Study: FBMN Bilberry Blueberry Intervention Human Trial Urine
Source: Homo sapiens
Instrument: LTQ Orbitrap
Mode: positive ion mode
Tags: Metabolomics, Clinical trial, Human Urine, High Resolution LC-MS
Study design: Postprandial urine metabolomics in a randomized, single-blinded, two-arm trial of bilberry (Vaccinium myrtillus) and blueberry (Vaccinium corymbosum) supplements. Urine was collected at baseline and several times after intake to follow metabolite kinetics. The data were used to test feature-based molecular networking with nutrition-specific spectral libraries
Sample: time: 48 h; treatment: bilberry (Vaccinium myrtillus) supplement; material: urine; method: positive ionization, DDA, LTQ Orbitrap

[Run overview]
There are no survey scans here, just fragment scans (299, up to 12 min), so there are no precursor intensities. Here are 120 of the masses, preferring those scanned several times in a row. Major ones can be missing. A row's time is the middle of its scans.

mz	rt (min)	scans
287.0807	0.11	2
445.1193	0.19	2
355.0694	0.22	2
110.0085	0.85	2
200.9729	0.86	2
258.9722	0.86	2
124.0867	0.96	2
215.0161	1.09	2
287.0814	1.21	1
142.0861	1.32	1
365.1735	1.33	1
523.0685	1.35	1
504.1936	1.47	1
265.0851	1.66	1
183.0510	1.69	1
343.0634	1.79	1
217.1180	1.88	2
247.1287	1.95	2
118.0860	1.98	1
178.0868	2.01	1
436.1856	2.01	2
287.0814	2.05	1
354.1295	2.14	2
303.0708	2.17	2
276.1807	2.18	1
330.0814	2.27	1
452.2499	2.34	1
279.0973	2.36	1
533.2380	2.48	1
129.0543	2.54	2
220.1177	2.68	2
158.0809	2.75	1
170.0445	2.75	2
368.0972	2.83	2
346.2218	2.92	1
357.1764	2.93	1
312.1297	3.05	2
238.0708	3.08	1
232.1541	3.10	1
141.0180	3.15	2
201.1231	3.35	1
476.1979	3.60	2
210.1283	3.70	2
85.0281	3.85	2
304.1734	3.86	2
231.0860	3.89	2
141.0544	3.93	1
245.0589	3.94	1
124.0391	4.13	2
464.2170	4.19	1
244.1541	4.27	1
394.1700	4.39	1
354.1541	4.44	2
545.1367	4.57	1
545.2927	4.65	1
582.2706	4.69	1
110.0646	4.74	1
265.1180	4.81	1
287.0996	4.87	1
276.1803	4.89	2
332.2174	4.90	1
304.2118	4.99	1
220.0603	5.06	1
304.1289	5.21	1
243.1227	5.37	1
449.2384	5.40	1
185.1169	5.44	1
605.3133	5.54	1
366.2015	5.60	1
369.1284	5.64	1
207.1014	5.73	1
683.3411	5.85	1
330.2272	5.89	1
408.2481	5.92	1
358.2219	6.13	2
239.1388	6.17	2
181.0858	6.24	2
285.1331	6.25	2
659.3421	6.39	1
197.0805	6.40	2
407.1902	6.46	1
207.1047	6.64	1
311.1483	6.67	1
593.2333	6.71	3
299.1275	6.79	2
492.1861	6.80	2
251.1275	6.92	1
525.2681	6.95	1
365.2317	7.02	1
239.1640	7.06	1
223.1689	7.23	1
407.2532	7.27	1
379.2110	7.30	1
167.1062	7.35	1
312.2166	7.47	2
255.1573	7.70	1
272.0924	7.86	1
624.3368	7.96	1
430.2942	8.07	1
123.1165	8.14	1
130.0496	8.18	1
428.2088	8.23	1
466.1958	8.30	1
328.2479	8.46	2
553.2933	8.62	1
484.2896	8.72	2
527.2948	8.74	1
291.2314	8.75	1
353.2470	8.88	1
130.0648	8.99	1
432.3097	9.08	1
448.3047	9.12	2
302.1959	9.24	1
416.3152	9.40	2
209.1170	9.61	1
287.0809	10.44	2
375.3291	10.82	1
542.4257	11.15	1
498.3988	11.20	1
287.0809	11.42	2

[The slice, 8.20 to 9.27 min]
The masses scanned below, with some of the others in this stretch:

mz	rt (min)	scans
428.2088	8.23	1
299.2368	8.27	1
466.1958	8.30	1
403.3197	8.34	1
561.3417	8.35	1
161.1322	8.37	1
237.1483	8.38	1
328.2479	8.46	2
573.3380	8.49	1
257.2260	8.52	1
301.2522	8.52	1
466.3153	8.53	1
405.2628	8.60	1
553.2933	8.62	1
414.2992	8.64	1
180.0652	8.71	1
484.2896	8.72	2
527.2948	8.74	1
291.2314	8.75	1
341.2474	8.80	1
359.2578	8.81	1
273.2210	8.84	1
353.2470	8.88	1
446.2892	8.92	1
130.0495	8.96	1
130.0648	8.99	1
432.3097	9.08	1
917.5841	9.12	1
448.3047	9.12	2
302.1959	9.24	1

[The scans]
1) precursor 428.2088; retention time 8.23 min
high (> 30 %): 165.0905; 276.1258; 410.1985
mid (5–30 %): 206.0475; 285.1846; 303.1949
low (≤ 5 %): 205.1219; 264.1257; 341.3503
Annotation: C21H34NO6S+; most likely C21H33NO6S as [M+H]+. No structure assigned. Class: Benzopyrans.
Peaks: 165.0905 C10H13O2+; 206.0475 C7H12NO4S+; 276.1258 C12H22NO4S+ (loss of C9H12O2); 285.1846 C19H25O2+; 303.1949 C19H27O3+ (loss of C2H7NO3S); 410.1985 C21H32NO5S+ (loss of H2O)
Candidates for C21H33NO6S [M+H]+, with the chance of each: Cc1c(C)c2c(c(C)c1O)CCC(C)(CCCC(C)C(=O)NCCS(=O)(=O)O)O2 (in silico): 0.17; something else: 0.83

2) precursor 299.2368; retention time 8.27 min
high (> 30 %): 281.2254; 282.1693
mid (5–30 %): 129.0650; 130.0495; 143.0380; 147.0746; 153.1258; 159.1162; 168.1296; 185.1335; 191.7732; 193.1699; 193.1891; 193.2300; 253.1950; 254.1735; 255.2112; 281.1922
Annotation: Best ion formula, uncertain: C21H31O+.
Peaks: 159.1162 C12H15+ (loss of C9H16O); 253.1950 C19H25+ (loss of C2H6O); 281.2254 C21H29+ (loss of H2O)
Candidates for C21H30O [M+H]+, with the chance of each: CC(=O)C1CCC2C3CC=C4C=CCCC4(C)C3CCC12C: 0.12; CC(=O)C1=CC=C2C3CCC4CCCCC4(C)C3CCC12C: 0.05; something else: 0.83

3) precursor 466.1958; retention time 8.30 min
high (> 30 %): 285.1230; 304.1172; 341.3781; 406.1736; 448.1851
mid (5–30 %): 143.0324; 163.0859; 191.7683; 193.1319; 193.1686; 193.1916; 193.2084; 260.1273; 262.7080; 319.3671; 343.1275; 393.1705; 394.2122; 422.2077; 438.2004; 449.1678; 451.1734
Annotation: Best ion formula, uncertain: C25H28N3O6+.
Peaks: 143.0324 C4H5N3O3+•; 163.0859 C9H11N2O+; 193.1686 C12H21N2+; 260.1273 C15H18NO3+; 285.1230 C16H17N2O3+ (loss of C9H11NO3); 304.1172 C16H18NO5+ (loss of C9H10N2O); 343.1275 C18H19N2O5+ (loss of C7H9NO); 394.2122 C23H28N3O3+ (loss of C2O3); 406.1736 C23H24N3O4+ (loss of C2H4O2); 422.2077 C24H28N3O4+ (loss of CO2); 438.2004 C24H28N3O5+ (loss of CO); 448.1851 C25H26N3O5+ (loss of H2O); 451.1734 C24H25N3O6+•
Candidates for C25H27N3O6 [M+H]+, with the chance of each: Uroerythrin, C=CC1=C(C)C(=O)N=C1C=c1[nH]c(=Cc2[nH]c(O)c(C)c2CCC(=O)O)c(CCC(=O)O)c1C: 0.37; C=CC1=C(C)C(=Cc2[nH]c(C=C3NC(=O)C(C)=C3CCC(=O)O)c(CCC(=O)O)c2C)NC1=O: 0.28; something else: 0.35

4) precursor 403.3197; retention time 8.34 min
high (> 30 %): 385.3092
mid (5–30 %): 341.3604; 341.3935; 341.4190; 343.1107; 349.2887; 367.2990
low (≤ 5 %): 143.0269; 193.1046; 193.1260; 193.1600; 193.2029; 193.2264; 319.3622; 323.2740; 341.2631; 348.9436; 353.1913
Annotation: C26H43O3+; most likely C26H42O3 as [M+H]+. No structure assigned.
Peaks: 349.2887 C26H37+ (loss of 3 H2O); 367.2990 C26H39O+ (loss of 2 H2O); 385.3092 C26H41O2+ (loss of H2O)
Candidates for C26H42O3 [M+H]+, with the chance of each: CC(=O)C12CCCCC1CC1C3CC(C)C4(O)CC(O)CCC4(C)C3CCC12C: 0.15; CC(CCCC(C)(C)O)C1CCC2C(=CC=C3CC(O)CCC3=O)CCCC21C: 0.09; something else: 0.76

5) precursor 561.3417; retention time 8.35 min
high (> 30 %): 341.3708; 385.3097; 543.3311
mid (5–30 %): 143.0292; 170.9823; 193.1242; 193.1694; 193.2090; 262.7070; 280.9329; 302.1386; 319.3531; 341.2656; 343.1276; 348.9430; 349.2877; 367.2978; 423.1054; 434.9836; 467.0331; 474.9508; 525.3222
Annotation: C32H49O8+; most likely C32H48O8 as [M+H]+. No structure assigned.
Peaks: 349.2877 C26H37+; 367.2978 C26H39O+ (loss of C6H10O7); 385.3097 C26H41O2+ (loss of C6H8O6); 543.3311 C32H47O7+ (loss of H2O)

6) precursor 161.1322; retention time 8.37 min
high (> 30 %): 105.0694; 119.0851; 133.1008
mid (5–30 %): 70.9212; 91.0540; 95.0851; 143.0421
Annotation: The ion is C12H17+.
Peaks: 91.0540 C7H7+ (loss of C5H10); 95.0851 C7H11+ (loss of C5H6); 105.0694 C8H9+ (loss of C4H8); 119.0851 C9H11+ (loss of C3H6); 133.1008 C10H13+ (loss of C2H4)

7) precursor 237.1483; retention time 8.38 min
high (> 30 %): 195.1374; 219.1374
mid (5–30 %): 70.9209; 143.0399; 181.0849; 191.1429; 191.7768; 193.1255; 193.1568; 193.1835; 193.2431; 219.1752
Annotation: Best ion formula, uncertain: C14H21O3+. The call may need more than this one scan.
Peaks: 181.0849 C10H13O3+ (loss of C4H8); 191.1429 C13H19O+ (loss of CH2O2); 195.1374 C12H19O2+ (loss of C2H2O); 219.1374 C14H19O2+ (loss of H2O)

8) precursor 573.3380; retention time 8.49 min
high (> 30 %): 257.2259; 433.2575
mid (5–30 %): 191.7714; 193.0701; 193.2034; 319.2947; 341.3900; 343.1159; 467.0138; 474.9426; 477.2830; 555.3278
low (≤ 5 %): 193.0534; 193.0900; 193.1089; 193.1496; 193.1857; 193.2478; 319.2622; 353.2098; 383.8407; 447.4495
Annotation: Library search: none. Tentative formulas, best first: C28H49N2O10+ 0.76. Top candidate: [M+H]+ of C28H48N2O10. If C28H49N2O10+: peaks explained: 555.3278 C28H47N2O9+, 477.2830 C27H41O7+, 433.2575 C25H37O6+, 319.2947 C17H39N2O3+, 257.2259 C19H29+, 193.0701 C7H13O6+. Losses from the precursor: H2O to 555.3278.

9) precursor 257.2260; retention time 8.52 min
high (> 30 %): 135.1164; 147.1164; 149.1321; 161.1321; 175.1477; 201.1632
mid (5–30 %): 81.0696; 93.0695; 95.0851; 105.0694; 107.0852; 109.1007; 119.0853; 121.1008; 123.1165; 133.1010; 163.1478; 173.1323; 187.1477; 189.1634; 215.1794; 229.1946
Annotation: The ion is C19H29+. Class: Steroids and steroid derivatives.
Peaks: 81.0696 C6H9+ (loss of C13H20); 93.0695 C7H9+ (loss of C12H20); 95.0851 C7H11+ (loss of C12H18); 105.0694 C8H9+ (loss of C11H20); 107.0852 C8H11+ (loss of C11H18); 109.1007 C8H13+ (loss of C11H16); 119.0853 C9H11+ (loss of C10H18); 121.1008 C9H13+ (loss of C10H16); 123.1165 C9H15+ (loss of C10H14); 133.1010 C10H13+ (loss of C9H16); 135.1164 C10H15+ (loss of C9H14); 147.1164 C11H15+ (loss of C8H14); 149.1321 C11H17+ (loss of C8H12); 161.1321 C12H17+ (loss of C7H12); 163.1478 C12H19+ (loss of C7H10); 173.1323 C13H17+ (loss of C6H12); 175.1477 C13H19+ (loss of C6H10); 187.1477 C14H19+ (loss of C5H10); 189.1634 C14H21+ (loss of C5H8); 201.1632 C15H21+ (loss of C4H8); 215.1794 C16H23+ (loss of C3H6); 229.1946 C17H25+ (loss of C2H4)

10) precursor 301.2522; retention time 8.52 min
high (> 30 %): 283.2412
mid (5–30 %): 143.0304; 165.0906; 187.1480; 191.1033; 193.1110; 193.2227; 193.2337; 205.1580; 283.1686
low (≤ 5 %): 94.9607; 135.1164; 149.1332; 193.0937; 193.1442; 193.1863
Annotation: The ion is C21H33O+.
Peaks: 187.1480 C14H19+ (loss of C7H14O); 205.1580 C14H21O+ (loss of C7H12); 283.2412 C21H31+ (loss of H2O)

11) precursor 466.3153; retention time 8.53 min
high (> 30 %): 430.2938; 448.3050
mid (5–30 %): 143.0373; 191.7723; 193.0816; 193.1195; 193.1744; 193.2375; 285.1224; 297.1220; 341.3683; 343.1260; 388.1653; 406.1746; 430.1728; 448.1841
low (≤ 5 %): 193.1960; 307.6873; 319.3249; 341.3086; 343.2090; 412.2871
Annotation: C26H44NO6+; most likely C26H43NO6 as [M+H]+. No structure assigned.
Peaks: 430.2938 C26H40NO4+ (loss of 2 H2O); 448.3050 C26H42NO5+ (loss of H2O)

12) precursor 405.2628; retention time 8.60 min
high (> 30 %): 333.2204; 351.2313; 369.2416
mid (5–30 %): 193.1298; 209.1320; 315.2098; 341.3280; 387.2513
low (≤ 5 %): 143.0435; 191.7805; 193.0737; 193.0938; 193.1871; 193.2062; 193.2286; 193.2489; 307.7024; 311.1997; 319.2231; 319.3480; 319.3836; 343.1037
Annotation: C24H37O5+; most likely C24H36O5 as [M+H]+. No structure assigned. Class: Steroids and steroid derivatives.
Peaks: 209.1320 C16H17+; 315.2098 C24H27+; 333.2204 C24H29O+; 351.2313 C24H31O2+ (loss of 3 H2O); 369.2416 C24H33O3+ (loss of 2 H2O); 387.2513 C24H35O4+ (loss of H2O)
Candidates for C24H36O5 [M+H]+, with the chance of each: 12alpha-hydroxy-3,7-diketocholanic acid, CC(CCC(=O)O)C1CCC2C3C(=O)CC4CC(=O)CCC4(C)C3CC(O)C12C: 0.12; 3alpha,12alpha-Dihydroxy-6-oxo-5beta-chol-7-en-24-oic Acid, CC(CCC(=O)O)C1CCC2C3=CC(=O)C4CC(O)CCC4(C)C3CC(O)C21C: 0.06; something else: 0.82

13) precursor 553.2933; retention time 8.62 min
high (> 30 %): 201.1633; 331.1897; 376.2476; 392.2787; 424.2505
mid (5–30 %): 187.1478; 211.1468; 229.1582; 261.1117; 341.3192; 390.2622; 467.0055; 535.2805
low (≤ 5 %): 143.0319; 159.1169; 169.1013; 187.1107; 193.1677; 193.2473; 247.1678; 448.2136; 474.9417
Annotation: Best ion formula, uncertain: C28H45N2O7S+.
Peaks: 169.1013 C13H13+; 187.1478 C14H19+; 201.1633 C15H21+; 211.1468 C16H19+; 229.1582 C16H21O+; 247.1678 C16H23O2+; 261.1117 C15H17O4+; 331.1897 C20H27O4+; 341.3192 C25H41+; 376.2476 C22H34NO4+ (loss of C6H11NO3S); 390.2622 C23H36NO4+ (loss of C5H9NO3S); 392.2787 C23H38NO4+ (loss of C5H7NO3S); 424.2505 C23H38NO4S+ (loss of C5H7NO3); 448.2136 C24H34NO5S+ (loss of C4H11NO2); 535.2805 C28H43N2O6S+ (loss of H2O)

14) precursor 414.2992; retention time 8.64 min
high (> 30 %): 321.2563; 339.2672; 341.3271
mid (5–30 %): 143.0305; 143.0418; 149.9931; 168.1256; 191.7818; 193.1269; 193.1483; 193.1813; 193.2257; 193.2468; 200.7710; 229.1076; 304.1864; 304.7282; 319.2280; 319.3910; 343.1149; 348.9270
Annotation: Best ion formula, uncertain: C26H40NO3+.
Peaks: 321.2563 C24H33+ (loss of C2H7NO3); 339.2672 C24H35O+ (loss of C2H5NO2)

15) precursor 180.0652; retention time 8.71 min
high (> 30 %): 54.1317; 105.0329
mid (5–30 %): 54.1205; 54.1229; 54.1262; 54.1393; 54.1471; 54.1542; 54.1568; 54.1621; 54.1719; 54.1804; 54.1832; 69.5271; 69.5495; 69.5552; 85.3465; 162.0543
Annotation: Tentatively Hippuric acid, O=C(O)CNC(=O)c1ccccc1 (C9H9NO3, [M+H]+). Some main peaks are unassigned, so the spectrum may be mixed.

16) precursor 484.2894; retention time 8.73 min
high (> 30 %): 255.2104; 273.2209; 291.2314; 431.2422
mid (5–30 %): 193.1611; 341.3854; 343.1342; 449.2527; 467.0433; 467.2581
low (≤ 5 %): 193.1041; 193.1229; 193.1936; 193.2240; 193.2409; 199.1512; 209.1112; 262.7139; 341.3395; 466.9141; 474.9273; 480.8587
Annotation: Tentatively Androsterone glucuronide, CC12CCC3C(CCC4CC(OC5OC(C(=O)O)C(O)C(O)C5O)CCC43C)C1CCC2=O or a related isomer (C25H38O8, [M+NH4]+). Class: Steroids and steroid derivatives.
Peaks: 255.2104 C19H27+; 273.2209 C19H29O+; 291.2314 C19H31O2+ (loss of C6H11NO6); 431.2422 C25H35O6+ (loss of 2 H2O + NH3); 449.2527 C25H37O7+ (loss of H2O + NH3)

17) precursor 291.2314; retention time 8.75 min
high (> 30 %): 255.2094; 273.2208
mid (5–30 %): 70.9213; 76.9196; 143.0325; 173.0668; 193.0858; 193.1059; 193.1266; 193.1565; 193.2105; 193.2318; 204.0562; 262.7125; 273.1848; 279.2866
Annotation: The ion is C19H31O2+. Possibly formed in the source.
Peaks: 255.2094 C19H27+ (loss of 2 H2O); 273.2208 C19H29O+ (loss of H2O)

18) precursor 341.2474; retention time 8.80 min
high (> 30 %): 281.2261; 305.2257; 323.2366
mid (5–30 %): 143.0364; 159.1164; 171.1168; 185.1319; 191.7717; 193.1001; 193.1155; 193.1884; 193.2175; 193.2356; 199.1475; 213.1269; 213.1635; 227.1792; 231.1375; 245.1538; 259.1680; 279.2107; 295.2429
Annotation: The ion is C23H33O2+. Class: Steroids and steroid derivatives.
Peaks: 159.1164 C12H15+ (loss of C11H18O2); 171.1168 C13H15+ (loss of C10H18O2); 185.1319 C14H17+ (loss of C9H16O2); 199.1475 C15H19+ (loss of C8H14O2); 213.1269 C15H17O+ (loss of C8H16O); 213.1635 C16H21+ (loss of C7H12O2); 227.1792 C17H23+ (loss of C6H10O2); 231.1375 C15H19O2+ (loss of C8H14); 245.1538 C16H21O2+ (loss of C7H12); 259.1680 C17H23O2+ (loss of C6H10); 279.2107 C21H27+ (loss of C2H6O2); 281.2261 C21H29+ (loss of C2H4O2); 305.2257 C23H29+ (loss of 2 H2O); 323.2366 C23H31O+ (loss of H2O)

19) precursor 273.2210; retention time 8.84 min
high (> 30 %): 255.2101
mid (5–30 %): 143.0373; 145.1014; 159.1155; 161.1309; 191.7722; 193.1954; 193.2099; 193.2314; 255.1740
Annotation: The ion is C19H29O+. Class: Steroids and steroid derivatives.
Peaks: 145.1014 C11H13+ (loss of C8H16O); 159.1155 C12H15+ (loss of C7H14O); 193.1954 C14H25+ (loss of C5H4O); 255.2101 C19H27+ (loss of H2O)

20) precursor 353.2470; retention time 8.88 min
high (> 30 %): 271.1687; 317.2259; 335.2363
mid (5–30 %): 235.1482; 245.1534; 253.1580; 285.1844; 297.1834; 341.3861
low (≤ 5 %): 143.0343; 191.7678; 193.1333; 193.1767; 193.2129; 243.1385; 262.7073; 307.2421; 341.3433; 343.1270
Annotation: The ion is C24H33O2+. Class: Steroids and steroid derivatives.
Peaks: 235.1482 C18H19+ (loss of C6H14O2); 245.1534 C16H21O2+ (loss of C8H12); 253.1580 C18H21O+ (loss of C6H12O); 271.1687 C18H23O2+ (loss of C6H10); 285.1844 C19H25O2+ (loss of C5H8); 297.1834 C20H25O2+ (loss of C4H8); 317.2259 C24H29+ (loss of 2 H2O); 335.2363 C24H31O+ (loss of H2O)

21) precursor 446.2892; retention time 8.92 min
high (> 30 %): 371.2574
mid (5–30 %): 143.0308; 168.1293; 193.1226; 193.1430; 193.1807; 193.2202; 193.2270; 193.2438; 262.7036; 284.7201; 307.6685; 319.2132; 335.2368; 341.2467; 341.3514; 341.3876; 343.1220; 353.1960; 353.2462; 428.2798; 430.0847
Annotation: C26H40NO5+; most likely C26H39NO5 as [M+H]+. No structure assigned.
Peaks: 193.1226 C12H17O2+; 193.1430 C9H21O4+; 335.2368 C24H31O+; 341.2467 C23H33O2+ (loss of C3H7NO3); 353.2462 C24H33O2+ (loss of C2H7NO3); 371.2574 C24H35O3+ (loss of C2H5NO2); 428.2798 C26H38NO4+ (loss of H2O)

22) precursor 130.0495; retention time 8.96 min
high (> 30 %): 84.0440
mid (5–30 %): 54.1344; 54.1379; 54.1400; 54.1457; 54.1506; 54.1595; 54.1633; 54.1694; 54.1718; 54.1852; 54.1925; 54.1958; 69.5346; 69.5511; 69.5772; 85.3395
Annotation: Best ion formula, uncertain: C5H8NO3+. A better scan would help confirm this. Some main peaks are unassigned, so the spectrum may be mixed.

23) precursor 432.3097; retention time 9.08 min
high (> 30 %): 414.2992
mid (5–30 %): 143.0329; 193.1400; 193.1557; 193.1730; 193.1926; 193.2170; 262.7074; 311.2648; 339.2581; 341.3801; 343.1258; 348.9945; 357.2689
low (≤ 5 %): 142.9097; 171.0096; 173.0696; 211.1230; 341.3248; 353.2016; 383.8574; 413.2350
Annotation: Best ion formula, uncertain: C26H42NO4+.
Peaks: 143.0329 C6H7O4+; 414.2992 C26H40NO3+ (loss of H2O)

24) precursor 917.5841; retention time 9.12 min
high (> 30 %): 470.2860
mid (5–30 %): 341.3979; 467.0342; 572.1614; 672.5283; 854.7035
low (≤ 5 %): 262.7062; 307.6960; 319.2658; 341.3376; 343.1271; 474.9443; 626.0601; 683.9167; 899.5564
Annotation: C52H82N2NaO10+; most likely C26H41NO5 as [2M+Na]+. No structure assigned. Class: Steroids and steroid derivatives. This ion alone may not settle the call.
Peaks: 470.2860 C26H41NNaO5+

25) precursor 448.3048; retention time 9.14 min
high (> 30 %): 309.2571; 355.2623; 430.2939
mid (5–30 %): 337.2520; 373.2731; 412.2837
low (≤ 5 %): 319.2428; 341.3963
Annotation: Elutes with scan 24, and together they fit one molecule, C26H41NO5, as [2M+Na]+ there and [M+H]+ here. That would make the ion C26H42NO5+.
Peaks: 309.2571 C23H33+ (loss of C3H9NO5); 337.2520 C24H33O+; 355.2623 C24H35O2+ (loss of C2H7NO3); 373.2731 C24H37O3+ (loss of C2H5NO2); 412.2837 C26H38NO3+ (loss of 2 H2O); 430.2939 C26H40NO4+ (loss of H2O)

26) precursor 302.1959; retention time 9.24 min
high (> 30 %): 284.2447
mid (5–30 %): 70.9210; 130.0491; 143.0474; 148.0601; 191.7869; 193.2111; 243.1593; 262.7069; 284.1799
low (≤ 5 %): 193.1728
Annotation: Best ion formula, uncertain: C15H28NO5+. Some main peaks are unassigned, so the spectrum may be mixed.

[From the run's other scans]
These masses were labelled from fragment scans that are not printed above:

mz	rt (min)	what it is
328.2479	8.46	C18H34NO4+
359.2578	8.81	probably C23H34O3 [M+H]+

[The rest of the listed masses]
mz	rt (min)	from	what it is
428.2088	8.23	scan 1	probably C21H33NO6S [M+H]+
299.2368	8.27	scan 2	tentatively C21H31O+
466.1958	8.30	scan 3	tentatively C25H28N3O6+
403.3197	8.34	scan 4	probably C26H42O3 [M+H]+
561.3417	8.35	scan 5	probably C32H48O8 [M+H]+
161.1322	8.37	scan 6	C12H17+
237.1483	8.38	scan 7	tentatively C14H21O3+
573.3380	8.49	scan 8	unassigned
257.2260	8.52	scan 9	C19H29+
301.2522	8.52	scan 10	C21H33O+
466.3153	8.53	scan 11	probably C26H43NO6 [M+H]+
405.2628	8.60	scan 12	probably C24H36O5 [M+H]+
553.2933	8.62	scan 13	tentatively C28H45N2O7S+
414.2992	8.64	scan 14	tentatively C26H40NO3+
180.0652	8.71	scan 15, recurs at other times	tentatively Hippuric acid, C9H9NO3 [M+H]+ (the spectrum may be mixed) (perhaps background, or a peak's tail)
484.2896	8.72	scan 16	tentatively Androsterone glucuronide or an isomer, C25H38O8 [M+NH4]+
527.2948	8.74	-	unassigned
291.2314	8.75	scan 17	C19H31O2+
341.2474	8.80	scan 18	C23H33O2+
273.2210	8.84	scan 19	C19H29O+
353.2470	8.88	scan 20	C24H33O2+
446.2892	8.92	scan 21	probably C26H39NO5 [M+H]+
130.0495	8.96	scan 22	tentatively C5H8NO3+ (the spectrum may be mixed)
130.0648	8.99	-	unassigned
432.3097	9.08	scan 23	tentatively C26H42NO4+
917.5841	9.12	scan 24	probably C26H41NO5 [2M+Na]+
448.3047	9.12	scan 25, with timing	probably [M+H]+ of the molecule that gives 917.5841 (C26H41NO5)
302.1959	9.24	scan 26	tentatively C15H28NO5+ (the spectrum may be mixed)

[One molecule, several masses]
- At 9.12 min, 2 masses probably come from one molecule, C26H41NO5: 917.5841 [2M+Na]+ and 448.3047 [M+H]+.